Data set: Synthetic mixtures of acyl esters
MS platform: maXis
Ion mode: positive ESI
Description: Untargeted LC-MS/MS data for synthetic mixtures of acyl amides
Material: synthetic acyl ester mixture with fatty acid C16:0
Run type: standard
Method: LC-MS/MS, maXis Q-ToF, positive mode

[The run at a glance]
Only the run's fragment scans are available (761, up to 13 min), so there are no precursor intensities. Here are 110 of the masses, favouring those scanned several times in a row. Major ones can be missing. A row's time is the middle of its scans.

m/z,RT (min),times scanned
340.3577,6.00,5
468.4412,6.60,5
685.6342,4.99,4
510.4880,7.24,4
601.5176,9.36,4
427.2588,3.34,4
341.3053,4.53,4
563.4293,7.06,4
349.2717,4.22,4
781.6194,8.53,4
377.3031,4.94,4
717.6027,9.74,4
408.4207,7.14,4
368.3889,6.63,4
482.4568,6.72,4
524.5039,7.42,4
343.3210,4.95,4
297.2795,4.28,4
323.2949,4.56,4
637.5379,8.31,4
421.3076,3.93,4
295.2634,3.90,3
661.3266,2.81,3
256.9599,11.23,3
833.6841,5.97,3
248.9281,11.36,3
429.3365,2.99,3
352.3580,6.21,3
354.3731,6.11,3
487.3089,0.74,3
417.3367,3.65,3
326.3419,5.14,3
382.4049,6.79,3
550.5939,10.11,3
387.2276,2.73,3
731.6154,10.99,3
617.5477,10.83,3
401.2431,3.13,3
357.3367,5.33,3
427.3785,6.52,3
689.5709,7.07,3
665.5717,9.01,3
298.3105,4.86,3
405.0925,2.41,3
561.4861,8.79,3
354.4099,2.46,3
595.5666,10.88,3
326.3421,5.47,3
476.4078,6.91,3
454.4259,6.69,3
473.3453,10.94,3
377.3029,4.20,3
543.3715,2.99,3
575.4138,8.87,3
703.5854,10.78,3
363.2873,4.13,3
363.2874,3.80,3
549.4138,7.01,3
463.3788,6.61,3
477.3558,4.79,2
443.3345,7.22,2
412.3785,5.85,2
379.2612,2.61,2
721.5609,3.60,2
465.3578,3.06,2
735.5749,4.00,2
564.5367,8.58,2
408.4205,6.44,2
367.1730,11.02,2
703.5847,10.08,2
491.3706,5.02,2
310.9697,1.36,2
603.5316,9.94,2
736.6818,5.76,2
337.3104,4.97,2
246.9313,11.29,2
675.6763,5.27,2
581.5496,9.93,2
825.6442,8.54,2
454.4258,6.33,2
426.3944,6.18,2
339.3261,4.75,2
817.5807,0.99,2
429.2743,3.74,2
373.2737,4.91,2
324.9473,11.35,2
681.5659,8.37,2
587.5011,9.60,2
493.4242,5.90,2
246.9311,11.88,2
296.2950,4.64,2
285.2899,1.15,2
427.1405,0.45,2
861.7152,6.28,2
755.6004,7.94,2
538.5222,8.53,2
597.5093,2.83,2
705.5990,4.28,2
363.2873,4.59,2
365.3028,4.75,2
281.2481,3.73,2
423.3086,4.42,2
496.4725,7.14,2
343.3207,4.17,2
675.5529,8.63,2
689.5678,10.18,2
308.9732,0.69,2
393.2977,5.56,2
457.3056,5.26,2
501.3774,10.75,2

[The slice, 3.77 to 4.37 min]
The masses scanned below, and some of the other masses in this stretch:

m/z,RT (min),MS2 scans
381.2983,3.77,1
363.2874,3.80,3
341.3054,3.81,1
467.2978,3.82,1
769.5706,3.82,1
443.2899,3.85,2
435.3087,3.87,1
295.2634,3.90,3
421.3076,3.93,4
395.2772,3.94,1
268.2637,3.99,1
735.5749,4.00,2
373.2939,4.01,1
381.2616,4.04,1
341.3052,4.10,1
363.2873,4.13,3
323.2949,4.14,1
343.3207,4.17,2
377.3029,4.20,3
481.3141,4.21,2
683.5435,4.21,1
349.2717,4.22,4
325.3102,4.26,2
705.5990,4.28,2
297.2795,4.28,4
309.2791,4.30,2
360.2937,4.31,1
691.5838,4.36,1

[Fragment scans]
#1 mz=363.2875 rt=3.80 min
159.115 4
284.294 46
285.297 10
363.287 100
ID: Composition C21H40NaO3+; not identified further. This ion alone may not settle the call.

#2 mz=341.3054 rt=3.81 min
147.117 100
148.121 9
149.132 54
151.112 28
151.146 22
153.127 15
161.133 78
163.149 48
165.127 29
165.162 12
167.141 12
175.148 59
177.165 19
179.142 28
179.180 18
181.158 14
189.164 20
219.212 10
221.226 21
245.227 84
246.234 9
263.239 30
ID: C21H41O3+; most likely C21H40O3 as [M+H]+. No structure assigned.
Assigned peaks: 147.117 C11H15+; 149.132 C11H17+; 151.112 C10H15O+; 153.127 C10H17O+ loss of C11H24O2; 161.133 C12H17+; 163.149 C12H19+; 165.127 C11H17O+; 175.148 C13H19+; 179.142 C12H19O+; 179.180 C13H23+ loss of C8H18O3; 181.158 C12H21O+ loss of C9H20O2; 221.226 C16H29+ loss of C5H12O3; 245.227 C18H29+
Chance of each structure for C21H40O3 [M+H]+: 10% 12-propan-2-yloxyoctadec-9-enoic acid, CCCCCCC(CC=CCCCCCCCC(=O)O)OC(C)C; 90% something else

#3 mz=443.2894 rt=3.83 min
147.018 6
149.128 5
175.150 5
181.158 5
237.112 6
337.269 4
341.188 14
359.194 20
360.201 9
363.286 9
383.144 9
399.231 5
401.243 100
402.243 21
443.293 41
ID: Fragments with one fitting formula: 149.128 C6H17N2O2+. Candidate ion formulas, none certain: C22H45NaO5P+ 0.14.

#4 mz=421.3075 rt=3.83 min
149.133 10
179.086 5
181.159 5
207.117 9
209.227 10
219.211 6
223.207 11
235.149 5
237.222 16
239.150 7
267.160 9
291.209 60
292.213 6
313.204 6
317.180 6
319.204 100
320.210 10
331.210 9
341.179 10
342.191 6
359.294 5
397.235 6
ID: Ion formula probably C27H42NaO2+. This ion alone may not settle the call.
Assigned peaks: 149.133 C11H17+; 179.086 C14H11+; 181.159 C12H21O+; 207.117 C16H15+; 219.211 C16H27+; 237.222 C16H29O+ loss of C11H13NaO; 319.204 C21H28NaO+ loss of C6H14O; 359.294 C24H39O2+ loss of C3H3Na

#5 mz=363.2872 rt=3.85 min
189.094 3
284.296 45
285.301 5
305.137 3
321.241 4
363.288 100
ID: Appears at about the same time as scan 2, and the two masses fit one molecule, C21H40O3, as [M+H]+ there and [M+Na]+ here. That would make the ion C21H40NaO3+.

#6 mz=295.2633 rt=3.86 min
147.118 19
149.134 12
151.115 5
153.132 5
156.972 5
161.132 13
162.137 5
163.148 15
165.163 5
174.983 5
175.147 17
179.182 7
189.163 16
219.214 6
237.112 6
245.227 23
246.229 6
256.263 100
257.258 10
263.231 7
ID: Composition C19H35O2+; not identified further. A better scan would help confirm this. Some main peaks are unassigned, so the spectrum may be mixed.

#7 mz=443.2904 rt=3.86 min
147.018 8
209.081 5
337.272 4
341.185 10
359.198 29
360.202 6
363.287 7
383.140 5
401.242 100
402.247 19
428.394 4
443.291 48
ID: Precursor loses C3H6 to 401.242. Candidate ion formulas, none certain: C26H39N2O4+ 0.20.

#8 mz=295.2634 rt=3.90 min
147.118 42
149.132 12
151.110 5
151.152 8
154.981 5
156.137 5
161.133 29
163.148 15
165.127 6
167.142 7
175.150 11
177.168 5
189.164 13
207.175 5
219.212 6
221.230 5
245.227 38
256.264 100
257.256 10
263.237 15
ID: Composition C19H35O2+; not identified further. A better scan would help confirm this.

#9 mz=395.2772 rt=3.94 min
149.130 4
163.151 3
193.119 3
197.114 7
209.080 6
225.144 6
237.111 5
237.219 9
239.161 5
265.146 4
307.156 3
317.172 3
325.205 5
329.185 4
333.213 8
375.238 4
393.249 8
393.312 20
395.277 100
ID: Ion formula probably C21H40NaO5+. A better scan would help confirm this.

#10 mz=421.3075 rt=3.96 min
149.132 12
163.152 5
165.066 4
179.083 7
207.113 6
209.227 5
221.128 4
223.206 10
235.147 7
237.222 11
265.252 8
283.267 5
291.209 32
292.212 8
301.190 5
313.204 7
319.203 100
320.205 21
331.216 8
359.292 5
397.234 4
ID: Fragments with one fitting formula: 149.132 C11H17+. Candidate ion formulas, none certain: C22H46O5P+ 0.14.

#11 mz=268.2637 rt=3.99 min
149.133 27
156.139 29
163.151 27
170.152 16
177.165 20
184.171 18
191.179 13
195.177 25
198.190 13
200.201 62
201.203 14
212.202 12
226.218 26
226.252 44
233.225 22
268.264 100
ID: Ion formula probably C17H34NO+.

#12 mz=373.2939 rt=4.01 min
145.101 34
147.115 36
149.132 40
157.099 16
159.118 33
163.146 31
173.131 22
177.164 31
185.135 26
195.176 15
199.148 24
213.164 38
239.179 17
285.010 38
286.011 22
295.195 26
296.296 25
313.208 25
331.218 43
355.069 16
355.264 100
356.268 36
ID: Ion formula probably C21H41O5+. This spectrum alone may not be enough to confirm it. Some main peaks are unassigned, so the spectrum may be mixed.

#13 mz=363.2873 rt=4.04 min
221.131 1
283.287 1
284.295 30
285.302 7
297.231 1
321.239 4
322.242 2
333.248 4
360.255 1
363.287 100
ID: Composition C21H40NaO3+; not identified further. This ion alone may not settle the call.

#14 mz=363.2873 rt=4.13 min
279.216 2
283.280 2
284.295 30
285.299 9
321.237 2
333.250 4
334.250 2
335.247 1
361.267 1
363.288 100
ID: Composition C21H40NaO3+; not identified further. This ion alone may not settle the call.

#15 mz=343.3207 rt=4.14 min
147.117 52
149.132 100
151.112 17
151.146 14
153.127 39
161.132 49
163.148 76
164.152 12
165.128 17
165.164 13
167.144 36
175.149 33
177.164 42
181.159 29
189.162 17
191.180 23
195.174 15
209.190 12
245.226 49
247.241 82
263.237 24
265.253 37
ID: C21H43O3+; most likely C21H42O3 as [M+H]+. No structure assigned.
Assigned peaks: 147.117 C11H15+; 149.132 C11H17+; 151.112 C10H15O+; 153.127 C10H17O+; 161.132 C12H17+; 163.148 C12H19+; 165.128 C11H17O+; 165.164 C12H21+; 175.149 C13H19+; 177.164 C13H21+; 181.159 C12H21O+; 245.226 C18H29+; 247.241 C18H31+; 263.237 C18H31O+; 265.253 C18H33O+

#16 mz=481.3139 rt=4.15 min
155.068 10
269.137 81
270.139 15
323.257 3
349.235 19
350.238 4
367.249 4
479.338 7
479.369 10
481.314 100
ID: C25H46NaO7+; most likely C25H46O7 as [M+Na]+. No structure assigned.

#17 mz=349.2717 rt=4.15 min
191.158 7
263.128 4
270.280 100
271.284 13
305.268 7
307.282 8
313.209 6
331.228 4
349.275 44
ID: Ion formula probably C20H38NaO3+. This ion alone may not settle the call. Some main peaks are unassigned, so the spectrum may be mixed.

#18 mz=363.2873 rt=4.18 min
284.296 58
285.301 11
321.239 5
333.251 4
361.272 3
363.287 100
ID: Composition C21H40NaO3+; not identified further. This ion alone may not settle the call.

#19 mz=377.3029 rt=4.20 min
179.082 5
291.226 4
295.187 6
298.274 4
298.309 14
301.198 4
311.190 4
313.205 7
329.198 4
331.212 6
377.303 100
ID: Ion formula probably C20H37N6O+.

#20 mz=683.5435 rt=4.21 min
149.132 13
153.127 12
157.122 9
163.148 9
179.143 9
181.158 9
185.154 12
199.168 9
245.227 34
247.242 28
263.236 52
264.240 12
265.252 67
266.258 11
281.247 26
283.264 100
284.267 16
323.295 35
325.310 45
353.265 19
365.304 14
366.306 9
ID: Fragments with one fitting formula: 163.148 C12H19+, 157.122 C9H17O2+, 153.127 C10H17O+, 149.132 C11H17+.

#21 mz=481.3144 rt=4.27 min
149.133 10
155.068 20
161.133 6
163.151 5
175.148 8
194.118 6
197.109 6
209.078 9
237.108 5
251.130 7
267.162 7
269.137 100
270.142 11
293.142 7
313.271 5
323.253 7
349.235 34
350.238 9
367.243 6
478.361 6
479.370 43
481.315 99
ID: Ion formula probably C25H46NaO7+. A better scan would help confirm this.

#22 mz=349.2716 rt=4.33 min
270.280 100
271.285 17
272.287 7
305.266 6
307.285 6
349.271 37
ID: Composition C20H38NaO3+; not identified further. This ion alone may not settle the call. Some main peaks are unassigned, so the spectrum may be mixed.

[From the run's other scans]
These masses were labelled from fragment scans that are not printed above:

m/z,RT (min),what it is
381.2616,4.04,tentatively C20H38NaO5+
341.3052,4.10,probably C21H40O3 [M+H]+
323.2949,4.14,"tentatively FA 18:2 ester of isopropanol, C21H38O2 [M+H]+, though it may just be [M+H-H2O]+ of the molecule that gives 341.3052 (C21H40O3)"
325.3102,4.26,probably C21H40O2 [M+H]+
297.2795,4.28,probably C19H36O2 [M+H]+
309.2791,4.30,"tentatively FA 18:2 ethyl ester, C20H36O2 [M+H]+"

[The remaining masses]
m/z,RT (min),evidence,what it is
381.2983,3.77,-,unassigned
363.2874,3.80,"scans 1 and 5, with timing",probably [M+Na]+ of the molecule that gives 341.3054 (C21H40O3)
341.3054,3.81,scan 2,probably C21H40O3 [M+H]+
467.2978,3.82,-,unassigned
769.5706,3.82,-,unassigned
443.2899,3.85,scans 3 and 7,unassigned
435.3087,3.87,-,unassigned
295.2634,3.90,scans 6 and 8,probably C19H35O2+ (the spectrum may be mixed)
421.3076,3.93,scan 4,tentatively C27H42NaO2+
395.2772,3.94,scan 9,tentatively C21H40NaO5+
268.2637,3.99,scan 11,tentatively C17H34NO+
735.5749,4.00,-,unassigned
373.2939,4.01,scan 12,tentatively C21H41O5+ (the spectrum may be mixed)
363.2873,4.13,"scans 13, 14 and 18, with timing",probably [M+Na]+ of the molecule that gives 341.3052 (C21H40O3)
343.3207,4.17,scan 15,probably C21H42O3 [M+H]+
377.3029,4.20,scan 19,tentatively C20H37N6O+
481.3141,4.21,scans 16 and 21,probably C25H46O7 [M+Na]+
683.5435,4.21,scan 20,unassigned
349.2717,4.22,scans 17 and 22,tentatively C20H38NaO3+ (the spectrum may be mixed)
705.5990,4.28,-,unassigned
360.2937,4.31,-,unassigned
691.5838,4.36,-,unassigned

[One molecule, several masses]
- At 3.81 min, 2 masses probably come from one molecule, C21H40O3: 341.3054 [M+H]+ and 363.2874 [M+Na]+.
- At 4.10 min, 2 masses probably come from one molecule, C21H40O3: 341.3052 [M+H]+ and 363.2873 [M+Na]+.